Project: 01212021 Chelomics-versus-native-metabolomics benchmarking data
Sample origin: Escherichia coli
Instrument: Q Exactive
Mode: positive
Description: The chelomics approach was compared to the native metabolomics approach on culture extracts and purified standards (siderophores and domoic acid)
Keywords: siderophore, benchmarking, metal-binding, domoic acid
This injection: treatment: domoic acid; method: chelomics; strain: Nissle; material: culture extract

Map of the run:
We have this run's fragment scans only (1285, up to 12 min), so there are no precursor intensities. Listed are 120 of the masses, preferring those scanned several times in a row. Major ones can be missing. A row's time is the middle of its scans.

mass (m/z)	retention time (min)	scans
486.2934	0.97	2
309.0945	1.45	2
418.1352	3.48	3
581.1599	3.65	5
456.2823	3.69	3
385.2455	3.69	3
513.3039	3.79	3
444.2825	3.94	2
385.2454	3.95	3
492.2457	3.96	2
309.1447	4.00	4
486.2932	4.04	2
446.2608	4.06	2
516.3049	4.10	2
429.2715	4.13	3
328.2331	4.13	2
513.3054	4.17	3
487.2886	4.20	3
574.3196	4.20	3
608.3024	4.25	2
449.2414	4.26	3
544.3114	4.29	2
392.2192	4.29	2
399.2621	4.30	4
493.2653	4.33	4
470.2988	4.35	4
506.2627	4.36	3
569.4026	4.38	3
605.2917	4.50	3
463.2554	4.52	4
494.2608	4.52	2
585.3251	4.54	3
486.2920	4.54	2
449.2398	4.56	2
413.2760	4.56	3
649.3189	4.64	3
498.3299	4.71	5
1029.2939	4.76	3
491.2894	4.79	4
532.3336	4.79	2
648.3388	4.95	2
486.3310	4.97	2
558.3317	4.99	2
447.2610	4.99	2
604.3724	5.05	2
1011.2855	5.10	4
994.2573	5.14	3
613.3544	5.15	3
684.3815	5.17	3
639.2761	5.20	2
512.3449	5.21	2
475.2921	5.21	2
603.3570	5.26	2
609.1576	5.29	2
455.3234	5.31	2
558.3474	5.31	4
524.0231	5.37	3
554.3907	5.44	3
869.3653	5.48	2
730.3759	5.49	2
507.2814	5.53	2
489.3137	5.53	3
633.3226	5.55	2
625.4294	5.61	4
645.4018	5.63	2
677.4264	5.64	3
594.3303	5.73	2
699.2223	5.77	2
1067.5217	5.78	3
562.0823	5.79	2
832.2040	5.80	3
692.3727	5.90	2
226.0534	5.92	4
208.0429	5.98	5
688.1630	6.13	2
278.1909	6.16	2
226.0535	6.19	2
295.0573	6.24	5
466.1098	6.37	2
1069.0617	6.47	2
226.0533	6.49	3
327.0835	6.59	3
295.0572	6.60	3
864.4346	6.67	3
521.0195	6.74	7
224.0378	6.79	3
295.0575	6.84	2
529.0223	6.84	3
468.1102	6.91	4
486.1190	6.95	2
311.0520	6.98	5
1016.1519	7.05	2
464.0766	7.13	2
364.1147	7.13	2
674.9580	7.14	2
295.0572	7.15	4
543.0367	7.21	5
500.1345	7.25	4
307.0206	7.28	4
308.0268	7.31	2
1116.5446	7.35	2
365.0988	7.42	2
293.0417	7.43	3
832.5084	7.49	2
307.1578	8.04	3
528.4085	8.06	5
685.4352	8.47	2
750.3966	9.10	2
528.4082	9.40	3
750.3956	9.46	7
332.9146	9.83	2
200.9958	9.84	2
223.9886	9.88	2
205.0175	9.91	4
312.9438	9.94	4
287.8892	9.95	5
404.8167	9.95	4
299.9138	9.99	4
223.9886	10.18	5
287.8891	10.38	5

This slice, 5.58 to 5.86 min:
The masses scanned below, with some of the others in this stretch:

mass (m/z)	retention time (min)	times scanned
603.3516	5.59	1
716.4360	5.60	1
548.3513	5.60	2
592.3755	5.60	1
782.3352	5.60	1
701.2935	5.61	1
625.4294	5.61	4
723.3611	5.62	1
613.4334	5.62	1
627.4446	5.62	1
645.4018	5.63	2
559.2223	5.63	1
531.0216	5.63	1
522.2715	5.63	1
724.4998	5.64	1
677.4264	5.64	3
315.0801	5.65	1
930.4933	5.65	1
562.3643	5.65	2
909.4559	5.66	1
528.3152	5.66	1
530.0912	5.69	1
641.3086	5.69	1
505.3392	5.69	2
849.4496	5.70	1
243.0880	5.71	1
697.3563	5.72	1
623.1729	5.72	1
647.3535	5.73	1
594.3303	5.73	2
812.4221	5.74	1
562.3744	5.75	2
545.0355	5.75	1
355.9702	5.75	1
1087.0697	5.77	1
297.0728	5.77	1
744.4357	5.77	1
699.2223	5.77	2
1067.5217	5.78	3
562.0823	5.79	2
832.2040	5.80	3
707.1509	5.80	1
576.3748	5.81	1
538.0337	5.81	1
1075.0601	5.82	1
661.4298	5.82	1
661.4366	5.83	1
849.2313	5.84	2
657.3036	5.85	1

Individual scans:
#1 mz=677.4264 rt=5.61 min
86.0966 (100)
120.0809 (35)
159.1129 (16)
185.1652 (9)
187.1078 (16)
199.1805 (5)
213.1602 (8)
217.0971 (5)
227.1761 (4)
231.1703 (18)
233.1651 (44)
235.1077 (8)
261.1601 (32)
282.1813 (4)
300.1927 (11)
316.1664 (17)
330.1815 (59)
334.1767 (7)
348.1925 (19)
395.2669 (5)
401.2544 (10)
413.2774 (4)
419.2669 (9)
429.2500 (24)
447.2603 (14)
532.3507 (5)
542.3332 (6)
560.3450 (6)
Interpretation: Ion C34H57N6O8+, likely [M+H]+ of C34H56N6O8; structure open. A better scan would help confirm this.
Peaks:
  86.0966 C5H12N+
  120.0809 C8H10N+
  159.1129 C7H15N2O2+
  185.1652 C10H21N2O+
  187.1078 C8H15N2O3+
  199.1805 C11H23N2O+
  213.1602 C11H21N2O2+
  217.0971 C12H13N2O2+
  227.1761 C12H23N2O2+
  231.1703 C11H23N2O3+
  233.1651 C14H21N2O+
  235.1077 C12H15N2O3+
  261.1601 C15H21N2O2+
  300.1927 C14H26N3O4+
  316.1664 C17H22N3O3+
  330.1815 C18H24N3O3+
  334.1767 C17H24N3O4+
  348.1925 C18H26N3O4+
  395.2669 C20H35N4O4+
  419.2669 C22H35N4O4+
  447.2603 C23H35N4O5+
  532.3507 C28H46N5O5+
  542.3332 C29H44N5O5+
  560.3450 C29H46N5O6+

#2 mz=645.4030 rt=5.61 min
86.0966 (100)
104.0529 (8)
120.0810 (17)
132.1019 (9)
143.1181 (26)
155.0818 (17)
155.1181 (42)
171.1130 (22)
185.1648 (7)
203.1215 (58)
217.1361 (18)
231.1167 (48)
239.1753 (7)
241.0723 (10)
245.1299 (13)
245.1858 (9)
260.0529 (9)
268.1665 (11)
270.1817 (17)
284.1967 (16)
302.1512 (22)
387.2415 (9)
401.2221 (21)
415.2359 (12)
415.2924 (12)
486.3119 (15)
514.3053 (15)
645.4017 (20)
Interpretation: Ion C30H57N6O7S+, likely [M+H]+ of C30H56N6O7S; structure open.
Peaks:
  86.0966 C5H12N+
  104.0529 C4H10NS+
  120.0810 C8H10N+
  132.1019 C6H14NO2+
  143.1181 C7H15N2O+
  155.0818 C7H11N2O2+
  155.1181 C8H15N2O+
  171.1130 C8H15N2O2+
  185.1648 C10H21N2O+
  203.1215 C9H19N2OS+
  239.1753 C13H23N2O2+
  245.1299 C14H17N2O2+
  245.1858 C12H25N2O3+
  268.1665 C13H22N3O3+
  270.1817 C13H24N3O3+
  284.1967 C14H26N3O3+
  387.2415 C18H35N4O3S+
  401.2221 C18H33N4O4S+
  415.2924 C20H39N4O5+
  486.3119 C23H44N5O4S+
  514.3053 C24H44N5O5S+
  645.4017 precursor

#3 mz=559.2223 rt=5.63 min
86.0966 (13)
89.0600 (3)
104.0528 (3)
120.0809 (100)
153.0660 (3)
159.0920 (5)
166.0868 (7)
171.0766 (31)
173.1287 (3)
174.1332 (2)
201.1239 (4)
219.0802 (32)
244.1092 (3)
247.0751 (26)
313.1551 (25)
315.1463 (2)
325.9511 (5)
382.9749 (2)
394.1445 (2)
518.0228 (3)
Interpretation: Ion C27H35N4O7S+, likely [M+H]+ of C27H34N4O7S; structure open.
Peaks:
  86.0966 C5H12N+
  120.0809 C8H10N+
  159.0920 C10H11N2+
  166.0868 C9H12NO2+
  171.0766 C7H11N2O3+
Chance of each structure for C27H34N4O7S [M+H]+:
  CSCCC(NC(=O)C(N)CC(=O)O)C(=O)NC(Cc1ccccc1)C(=O)NC(Cc1ccccc1)C(=O)O (in silico) 5%
  CSCCC(N)C(=O)NC(CC(=O)O)C(=O)NC(Cc1ccccc1)C(=O)NC(Cc1ccccc1)C(=O)O (in silico) 5%
  none of these 90%

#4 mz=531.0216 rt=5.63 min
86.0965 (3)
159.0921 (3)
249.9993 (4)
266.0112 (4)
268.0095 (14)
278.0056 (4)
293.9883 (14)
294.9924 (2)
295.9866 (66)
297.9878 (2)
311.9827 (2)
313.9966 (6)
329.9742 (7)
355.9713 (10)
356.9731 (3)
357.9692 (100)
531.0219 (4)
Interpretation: Tentative formulas, best first: C14H15N2O20+, score 0.17. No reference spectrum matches.

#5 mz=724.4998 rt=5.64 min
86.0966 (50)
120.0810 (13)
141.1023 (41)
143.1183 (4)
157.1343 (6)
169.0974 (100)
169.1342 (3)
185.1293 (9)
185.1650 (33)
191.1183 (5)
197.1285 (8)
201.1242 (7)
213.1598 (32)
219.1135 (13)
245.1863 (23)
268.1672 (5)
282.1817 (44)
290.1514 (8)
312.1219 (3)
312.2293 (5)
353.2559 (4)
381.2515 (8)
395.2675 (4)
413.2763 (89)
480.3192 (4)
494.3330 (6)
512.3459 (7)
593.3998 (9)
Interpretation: Ion C36H66N7O8+, likely [M+H]+ of C36H65N7O8; structure open.
Peaks:
  86.0966 C5H12N+
  120.0810 C8H10N+
  141.1023 C7H13N2O+
  157.1343 C8H17N2O+
  169.0974 C8H13N2O2+
  185.1293 C9H17N2O2+
  185.1650 C10H21N2O+
  191.1183 C11H15N2O+
  197.1285 C10H17N2O2+
  201.1242 C9H17N2O3+
  213.1598 C11H21N2O2+
  219.1135 C12H15N2O2+
  245.1863 C12H25N2O3+
  282.1817 C14H24N3O3+
  312.2293 C16H30N3O3+
  353.2559 C18H33N4O3+
  413.2763 C20H37N4O5+
  480.3192 C24H42N5O5+
  494.3330 C25H44N5O5+
  512.3459 C25H46N5O6+
  593.3998 C30H53N6O6+

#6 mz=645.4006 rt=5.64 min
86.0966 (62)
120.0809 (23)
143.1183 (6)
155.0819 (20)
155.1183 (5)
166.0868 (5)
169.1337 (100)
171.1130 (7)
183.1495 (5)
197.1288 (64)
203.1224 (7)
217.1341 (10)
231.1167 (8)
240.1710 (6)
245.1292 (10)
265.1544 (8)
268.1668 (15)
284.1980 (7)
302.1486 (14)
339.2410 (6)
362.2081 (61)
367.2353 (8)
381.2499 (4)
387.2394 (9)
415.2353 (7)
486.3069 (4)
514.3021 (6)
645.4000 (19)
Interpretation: Ion C30H57N6O7S+, likely [M+H]+ of C30H56N6O7S; structure open. A better scan would help confirm this.
Peaks:
  86.0966 C5H12N+
  120.0809 C8H10N+
  143.1183 C7H15N2O+
  155.0819 C7H11N2O2+
  155.1183 C8H15N2O+
  166.0868 C9H12NO2+
  169.1337 C9H17N2O+
  171.1130 C8H15N2O2+
  183.1495 C10H19N2O+
  197.1288 C10H17N2O2+
  203.1224 C9H19N2OS+
  217.1341 C13H17N2O+
  240.1710 C12H22N3O2+
  245.1292 C14H17N2O2+
  265.1544 C14H21N2O3+
  268.1668 C13H22N3O3+
  284.1980 C14H26N3O3+
  302.1486 C8H24N5O5S+
  362.2081 C19H28N3O4+
  367.2353 C18H31N4O4+
  645.4000 precursor

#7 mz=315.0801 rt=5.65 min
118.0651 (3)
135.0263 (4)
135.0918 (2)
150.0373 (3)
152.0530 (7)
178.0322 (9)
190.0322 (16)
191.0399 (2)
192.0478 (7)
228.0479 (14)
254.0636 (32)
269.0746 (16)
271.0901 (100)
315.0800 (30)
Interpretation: Ion C16H15N2O3S+, likely [M+H]+ of C16H14N2O3S; structure open.
Peaks:
  152.0530 C8H10NS+
  178.0322 C9H8NOS+
  190.0322 C10H8NOS+
  192.0478 C10H10NOS+
  228.0479 C13H10NOS+ (loss of C3H5NO2)
  254.0636 C15H12NOS+ (loss of CH3NO2)
  269.0746 C15H13N2OS+ (loss of CH2O2)
  271.0901 C15H15N2OS+ (loss of CO2)
  315.0800 precursor

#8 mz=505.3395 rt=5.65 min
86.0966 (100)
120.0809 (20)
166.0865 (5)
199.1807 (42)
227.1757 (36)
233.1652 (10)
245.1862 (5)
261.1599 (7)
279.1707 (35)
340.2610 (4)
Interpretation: Tentatively CC(C)CC(N)C(=O)NC(CC(C)C)C(=O)NC(CC(C)C)C(=O)NC(Cc1ccccc1)C(=O)O or a related isomer (C27H44N4O5, [M+H]+).
Peaks:
  86.0966 C5H12N+
  120.0809 C8H10N+
  166.0865 C9H12NO2+
  199.1807 C11H23N2O+
  227.1757 C12H23N2O2+
  233.1652 C14H21N2O+
  245.1862 C12H25N2O3+
  261.1599 C15H21N2O2+
  279.1707 C15H23N2O3+
Chance of each structure for C27H44N4O5 [M+H]+:
  CC(C)CC(N)C(=O)NC(CC(C)C)C(=O)NC(CC(C)C)C(=O)NC(Cc1ccccc1)C(=O)O 16%
  CCC(C)C(N)C(=O)NC(C(=O)NC(C(=O)NC(Cc1ccccc1)C(=O)O)C(C)CC)C(C)CC 6%
  none of these 78%

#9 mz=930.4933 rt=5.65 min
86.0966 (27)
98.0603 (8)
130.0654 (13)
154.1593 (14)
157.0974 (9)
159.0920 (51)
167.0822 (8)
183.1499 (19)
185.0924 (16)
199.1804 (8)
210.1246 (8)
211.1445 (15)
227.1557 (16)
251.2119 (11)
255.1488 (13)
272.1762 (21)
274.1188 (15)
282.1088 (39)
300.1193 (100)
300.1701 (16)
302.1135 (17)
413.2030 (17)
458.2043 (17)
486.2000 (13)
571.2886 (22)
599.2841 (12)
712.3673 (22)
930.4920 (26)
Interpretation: Ion C44H68N9O13+, likely [M+H]+ of C44H67N9O13; structure open.
Peaks:
  86.0966 C5H12N+
  98.0603 C5H8NO+
  130.0654 C9H8N+
  154.1593 C10H20N+
  157.0974 C7H13N2O2+
  159.0920 C10H11N2+
  167.0822 C8H11N2O2+
  183.1499 C10H19N2O+
  185.0924 C8H13N2O3+
  199.1804 C11H23N2O+
  210.1246 C10H16N3O2+
  211.1445 C11H19N2O2+
  227.1557 C15H19N2+
  251.2119 C15H27N2O+
  255.1488 C16H19N2O+
  272.1762 C16H22N3O+
  274.1188 C14H16N3O3+
  300.1701 C17H22N3O2+
  302.1135 C15H16N3O4+
  930.4920 precursor

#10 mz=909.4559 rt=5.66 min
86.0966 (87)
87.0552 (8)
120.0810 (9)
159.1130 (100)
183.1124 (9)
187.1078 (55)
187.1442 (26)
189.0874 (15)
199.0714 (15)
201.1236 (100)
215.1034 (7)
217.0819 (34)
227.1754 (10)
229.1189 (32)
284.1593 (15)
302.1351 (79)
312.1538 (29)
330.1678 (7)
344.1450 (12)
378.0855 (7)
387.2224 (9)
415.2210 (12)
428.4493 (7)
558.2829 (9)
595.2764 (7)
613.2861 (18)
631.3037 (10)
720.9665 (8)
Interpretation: Fragments with one fitting formula: 159.1130 C7H15N2O2+, 120.0810 C8H10N+, 87.0552 C3H7N2O+, 86.0966 C5H12N+. Possible markers: 86.0966 (leucine or isoleucine immonium). No confident formula. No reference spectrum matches.

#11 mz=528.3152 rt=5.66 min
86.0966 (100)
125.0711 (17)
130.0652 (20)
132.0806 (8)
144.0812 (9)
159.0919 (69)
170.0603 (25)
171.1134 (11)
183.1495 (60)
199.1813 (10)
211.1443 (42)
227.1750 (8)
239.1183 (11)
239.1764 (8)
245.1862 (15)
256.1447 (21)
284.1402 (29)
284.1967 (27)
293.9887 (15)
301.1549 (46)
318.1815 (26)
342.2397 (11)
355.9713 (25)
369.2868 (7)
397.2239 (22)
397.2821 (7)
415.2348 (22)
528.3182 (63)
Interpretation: Fragments with one fitting formula: 159.0919 C10H11N2+, 144.0812 C10H10N+, 132.0806 C9H10N+, 130.0652 C9H8N+, 125.0711 C6H9N2O+, 86.0966 C5H12N+. Possible markers: 159.0919 (tryptophan immonium), 130.0652 (indole methylene), 86.0966 (leucine or isoleucine immonium). No confident formula. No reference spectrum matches.

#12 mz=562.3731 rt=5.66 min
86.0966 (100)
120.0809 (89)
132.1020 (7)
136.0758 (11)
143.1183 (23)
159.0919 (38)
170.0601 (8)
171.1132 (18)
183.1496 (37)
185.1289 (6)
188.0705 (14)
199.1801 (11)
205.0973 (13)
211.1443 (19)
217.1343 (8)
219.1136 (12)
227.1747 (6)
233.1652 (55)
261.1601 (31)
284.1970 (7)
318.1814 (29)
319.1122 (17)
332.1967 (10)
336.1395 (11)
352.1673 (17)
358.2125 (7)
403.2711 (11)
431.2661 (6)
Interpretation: Fragments with one fitting formula: 171.1132 C8H15N2O2+, 159.0919 C10H11N2+, 143.1183 C7H15N2O+, 136.0758 C8H10NO+, 120.0809 C8H10N+, 86.0966 C5H12N+. Possible markers: 159.0919 (tryptophan immonium), 120.0809 (phenylalanine immonium), 86.0966 (leucine or isoleucine immonium). No confident formula. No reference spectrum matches.

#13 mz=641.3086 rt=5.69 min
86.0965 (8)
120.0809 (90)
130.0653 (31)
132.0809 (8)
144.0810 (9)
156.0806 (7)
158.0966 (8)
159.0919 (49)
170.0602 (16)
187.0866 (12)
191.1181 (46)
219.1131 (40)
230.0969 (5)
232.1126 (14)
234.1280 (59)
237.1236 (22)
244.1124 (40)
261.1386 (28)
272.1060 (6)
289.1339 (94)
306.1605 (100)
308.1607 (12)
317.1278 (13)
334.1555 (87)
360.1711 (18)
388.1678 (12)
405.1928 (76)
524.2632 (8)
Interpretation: [M+H]+ of C35H40N6O6; probably CC(NC(=O)C(Cc1ccccc1)NC(=O)C(C)NC(=O)C(Cc1ccccc1)NC(=O)C(N)Cc1c[nH]c2ccccc12)C(=O)O or a near isomer. Class: Polypeptides.
Peaks:
  86.0965 C5H12N+
  120.0809 C8H10N+
  130.0653 C9H8N+
  132.0809 C9H10N+
  144.0810 C10H10N+
  156.0806 C11H10N+
  158.0966 C11H12N+
  159.0919 C10H11N2+
  170.0602 C11H8NO+
  187.0866 C11H11N2O+
  191.1181 C11H15N2O+
  219.1131 C12H15N2O2+
  230.0969 C17H12N+
  232.1126 C17H14N+
  234.1280 C17H16N+
  237.1236 C12H17N2O3+
  244.1124 C18H14N+
  261.1386 C18H17N2+
  289.1339 C19H17N2O+
  306.1605 C19H20N3O+
  308.1607 C15H22N3O4+
  317.1278 C20H17N2O2+
  334.1555 C20H20N3O2+
  360.1711 C22H22N3O2+
  405.1928 C23H25N4O3+

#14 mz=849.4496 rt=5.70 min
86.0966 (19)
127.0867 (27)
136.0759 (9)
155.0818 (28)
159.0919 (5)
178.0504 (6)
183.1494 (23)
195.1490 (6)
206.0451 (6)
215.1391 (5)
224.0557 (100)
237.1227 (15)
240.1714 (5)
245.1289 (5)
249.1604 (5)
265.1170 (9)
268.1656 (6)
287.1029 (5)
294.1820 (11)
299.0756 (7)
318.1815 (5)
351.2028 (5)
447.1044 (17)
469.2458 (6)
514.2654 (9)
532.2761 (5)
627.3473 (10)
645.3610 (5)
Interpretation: Ion C43H61N8O10+, likely [M+H]+ of C43H60N8O10; structure open.
Peaks:
  86.0966 C5H12N+
  127.0867 C6H11N2O+
  136.0759 C8H10NO+
  155.0818 C7H11N2O2+
  159.0919 C10H11N2+
  178.0504 C9H8NO3+
  183.1494 C10H19N2O+
  195.1490 C11H19N2O+
  206.0451 C10H8NO4+
  215.1391 C10H19N2O3+
  224.0557 C10H10NO5+
  237.1227 C12H17N2O3+
  240.1714 C12H22N3O2+
  245.1289 C14H17N2O2+
  249.1604 C14H21N2O2+
  268.1656 C13H22N3O3+
  294.1820 C15H24N3O3+
  299.0756 C13H15O8+
  318.1815 C17H24N3O3+
  532.2761 C26H38N5O7+
  627.3473 C27H47N8O9+

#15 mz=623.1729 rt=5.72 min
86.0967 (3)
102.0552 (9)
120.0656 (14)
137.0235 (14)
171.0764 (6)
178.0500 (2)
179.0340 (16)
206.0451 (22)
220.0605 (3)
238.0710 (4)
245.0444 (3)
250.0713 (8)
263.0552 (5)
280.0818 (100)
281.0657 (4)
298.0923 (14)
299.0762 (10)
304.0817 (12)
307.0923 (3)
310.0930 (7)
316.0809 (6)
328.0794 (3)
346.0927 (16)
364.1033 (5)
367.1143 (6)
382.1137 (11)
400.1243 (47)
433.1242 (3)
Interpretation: Fragments with one fitting formula: 171.0764 C7H11N2O3+, 120.0656 C4H10NO3+, 102.0552 C4H8NO2+. Tentative formulas, best first: C27H31N2O15+, score 0.20. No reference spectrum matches.

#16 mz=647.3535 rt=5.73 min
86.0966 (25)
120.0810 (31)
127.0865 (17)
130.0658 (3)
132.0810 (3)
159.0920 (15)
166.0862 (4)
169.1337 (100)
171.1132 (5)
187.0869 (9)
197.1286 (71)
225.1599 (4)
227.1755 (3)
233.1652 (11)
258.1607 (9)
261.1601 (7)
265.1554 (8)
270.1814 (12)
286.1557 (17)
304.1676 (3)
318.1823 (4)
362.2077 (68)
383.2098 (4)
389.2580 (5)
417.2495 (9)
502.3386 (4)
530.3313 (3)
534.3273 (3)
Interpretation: Fragments with one fitting formula: 171.1132 C8H15N2O2+, 159.0920 C10H11N2+, 120.0810 C8H10N+, 86.0966 C5H12N+. Possible markers: 159.0920 (tryptophan immonium), 120.0810 (phenylalanine immonium), 86.0966 (leucine or isoleucine immonium). No confident formula. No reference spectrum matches.

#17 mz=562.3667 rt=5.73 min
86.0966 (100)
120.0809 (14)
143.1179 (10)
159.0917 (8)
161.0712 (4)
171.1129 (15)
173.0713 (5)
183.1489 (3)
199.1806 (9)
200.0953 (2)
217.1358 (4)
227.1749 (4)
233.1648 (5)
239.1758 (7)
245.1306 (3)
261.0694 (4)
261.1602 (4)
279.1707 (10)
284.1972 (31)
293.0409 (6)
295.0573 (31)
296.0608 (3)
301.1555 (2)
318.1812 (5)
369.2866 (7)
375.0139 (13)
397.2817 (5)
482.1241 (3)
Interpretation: Fragments with one fitting formula: 159.0917 C10H11N2+, 120.0809 C8H10N+, 86.0966 C5H12N+. Possible markers: 86.0966 (leucine or isoleucine immonium). No confident formula. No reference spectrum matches.

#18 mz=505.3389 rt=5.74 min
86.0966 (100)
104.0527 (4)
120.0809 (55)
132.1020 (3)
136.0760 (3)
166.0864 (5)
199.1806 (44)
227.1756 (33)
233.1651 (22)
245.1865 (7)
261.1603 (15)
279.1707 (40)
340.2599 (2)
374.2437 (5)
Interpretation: Tentatively CC(C)CC(N)C(=O)NC(CC(C)C)C(=O)NC(CC(C)C)C(=O)NC(Cc1ccccc1)C(=O)O or a related isomer (C27H44N4O5, [M+H]+). Class: Polypeptides.
Peaks:
  86.0966 C5H12N+
  120.0809 C8H10N+
  166.0864 C9H12NO2+
  199.1806 C11H23N2O+
  227.1756 C12H23N2O2+
  233.1651 C14H21N2O+
  245.1865 C12H25N2O3+
  261.1603 C15H21N2O2+
  279.1707 C15H23N2O3+
  374.2437 C21H32N3O3+
Chance of each structure for C27H44N4O5 [M+H]+:
  CC(C)CC(N)C(=O)NC(CC(C)C)C(=O)NC(CC(C)C)C(=O)NC(Cc1ccccc1)C(=O)O 16%
  CCC(C)C(N)C(=O)NC(C(=O)NC(C(=O)NC(Cc1ccccc1)C(=O)O)C(C)CC)C(C)CC 6%
  none of these 78%

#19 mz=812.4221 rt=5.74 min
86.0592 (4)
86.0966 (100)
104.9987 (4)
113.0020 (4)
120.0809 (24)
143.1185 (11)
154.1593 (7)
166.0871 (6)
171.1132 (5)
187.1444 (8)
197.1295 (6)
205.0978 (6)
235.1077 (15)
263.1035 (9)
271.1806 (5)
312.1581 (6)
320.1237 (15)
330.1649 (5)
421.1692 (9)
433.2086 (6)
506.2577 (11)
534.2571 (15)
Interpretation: Fragments with one fitting formula: 171.1132 C8H15N2O2+, 166.0871 C9H12NO2+, 154.1593 C10H20N+, 143.1185 C7H15N2O+, 120.0809 C8H10N+, 86.0966 C5H12N+. Possible markers: 120.0809 (phenylalanine immonium), 86.0966 (leucine or isoleucine immonium). No confident formula. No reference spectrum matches.

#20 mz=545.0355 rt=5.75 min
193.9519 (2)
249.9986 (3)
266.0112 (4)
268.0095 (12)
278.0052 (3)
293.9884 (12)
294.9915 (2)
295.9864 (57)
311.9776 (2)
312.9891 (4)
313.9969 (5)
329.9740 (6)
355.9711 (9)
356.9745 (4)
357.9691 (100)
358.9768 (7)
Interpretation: Reads as inorganic or metal-containing ion.

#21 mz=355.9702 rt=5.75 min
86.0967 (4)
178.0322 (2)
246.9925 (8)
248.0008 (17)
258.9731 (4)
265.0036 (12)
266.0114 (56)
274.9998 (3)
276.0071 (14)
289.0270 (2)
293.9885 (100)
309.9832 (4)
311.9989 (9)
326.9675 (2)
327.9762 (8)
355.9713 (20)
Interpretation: Likely iron adduct ion: FeC11H10NO9+.

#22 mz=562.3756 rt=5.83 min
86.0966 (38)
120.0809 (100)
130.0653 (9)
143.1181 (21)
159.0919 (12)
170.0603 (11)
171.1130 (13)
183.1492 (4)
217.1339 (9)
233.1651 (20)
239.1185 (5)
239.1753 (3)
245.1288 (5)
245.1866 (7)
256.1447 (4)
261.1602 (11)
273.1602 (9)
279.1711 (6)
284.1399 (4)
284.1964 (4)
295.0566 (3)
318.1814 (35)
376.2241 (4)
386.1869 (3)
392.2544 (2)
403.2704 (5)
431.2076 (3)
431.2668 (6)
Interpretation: Fragments with one fitting formula: 159.0919 C10H11N2+, 143.1181 C7H15N2O+, 130.0653 C9H8N+, 120.0809 C8H10N+, 86.0966 C5H12N+. Possible markers: 120.0809 (phenylalanine immonium), 86.0966 (leucine or isoleucine immonium). No confident formula. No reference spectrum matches.

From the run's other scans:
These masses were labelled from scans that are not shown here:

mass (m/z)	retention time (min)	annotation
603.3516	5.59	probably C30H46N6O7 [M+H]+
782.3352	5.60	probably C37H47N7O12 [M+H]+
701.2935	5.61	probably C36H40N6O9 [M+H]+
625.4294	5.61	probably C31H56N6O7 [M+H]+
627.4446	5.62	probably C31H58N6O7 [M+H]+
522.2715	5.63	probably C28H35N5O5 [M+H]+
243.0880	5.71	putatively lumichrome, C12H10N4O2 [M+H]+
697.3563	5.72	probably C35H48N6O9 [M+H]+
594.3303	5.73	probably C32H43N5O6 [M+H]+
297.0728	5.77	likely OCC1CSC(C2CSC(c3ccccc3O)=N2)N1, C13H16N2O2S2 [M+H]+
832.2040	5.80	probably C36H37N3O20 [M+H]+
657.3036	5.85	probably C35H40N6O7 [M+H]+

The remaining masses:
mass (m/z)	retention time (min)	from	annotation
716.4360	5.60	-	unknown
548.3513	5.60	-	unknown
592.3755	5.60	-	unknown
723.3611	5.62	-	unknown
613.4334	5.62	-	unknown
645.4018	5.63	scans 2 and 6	probably C30H56N6O7S [M+H]+
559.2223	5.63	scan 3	probably C27H34N4O7S [M+H]+
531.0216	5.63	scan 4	unknown
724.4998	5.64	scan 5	probably C36H65N7O8 [M+H]+
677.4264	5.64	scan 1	probably C34H56N6O8 [M+H]+
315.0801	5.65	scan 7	probably C16H14N2O3S [M+H]+
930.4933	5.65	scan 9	probably C44H67N9O13 [M+H]+
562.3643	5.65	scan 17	unknown
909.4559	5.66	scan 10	unknown
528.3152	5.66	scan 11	unknown
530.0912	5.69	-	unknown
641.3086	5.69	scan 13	likely CC(NC(=O)C(Cc1ccccc1)NC(=O)C(C)NC(=O)C(Cc1ccccc1)NC(=O)C(N)Cc1c[nH]c2ccccc12)C(=O)O or an isomer, C35H40N6O6 [M+H]+
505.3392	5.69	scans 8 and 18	tentatively CC(C)CC(N)C(=O)NC(CC(C)C)C(=O)NC(CC(C)C)C(=O)NC(Cc1ccccc1)C(=O)O or an isomer, C27H44N4O5 [M+H]+
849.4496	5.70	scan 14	probably C43H60N8O10 [M+H]+
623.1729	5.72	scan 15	unknown
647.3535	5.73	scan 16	unknown
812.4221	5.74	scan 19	unknown
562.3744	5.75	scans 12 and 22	unknown
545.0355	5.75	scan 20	probably an inorganic or metal-containing ion
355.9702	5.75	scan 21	probably an iron adduct ion
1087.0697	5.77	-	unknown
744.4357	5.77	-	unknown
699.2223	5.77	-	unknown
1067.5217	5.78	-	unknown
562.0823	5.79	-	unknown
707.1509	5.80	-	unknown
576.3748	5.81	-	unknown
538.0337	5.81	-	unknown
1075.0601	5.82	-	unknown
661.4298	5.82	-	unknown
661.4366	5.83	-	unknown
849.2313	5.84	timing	probably [M+NH4]+ of the molecule that gives 832.2040 (C36H37N3O20)

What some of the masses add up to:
- At 5.80 min, 2 masses probably come from one molecule, C36H37N3O20: 832.2040 [M+H]+ and 849.2313 [M+NH4]+.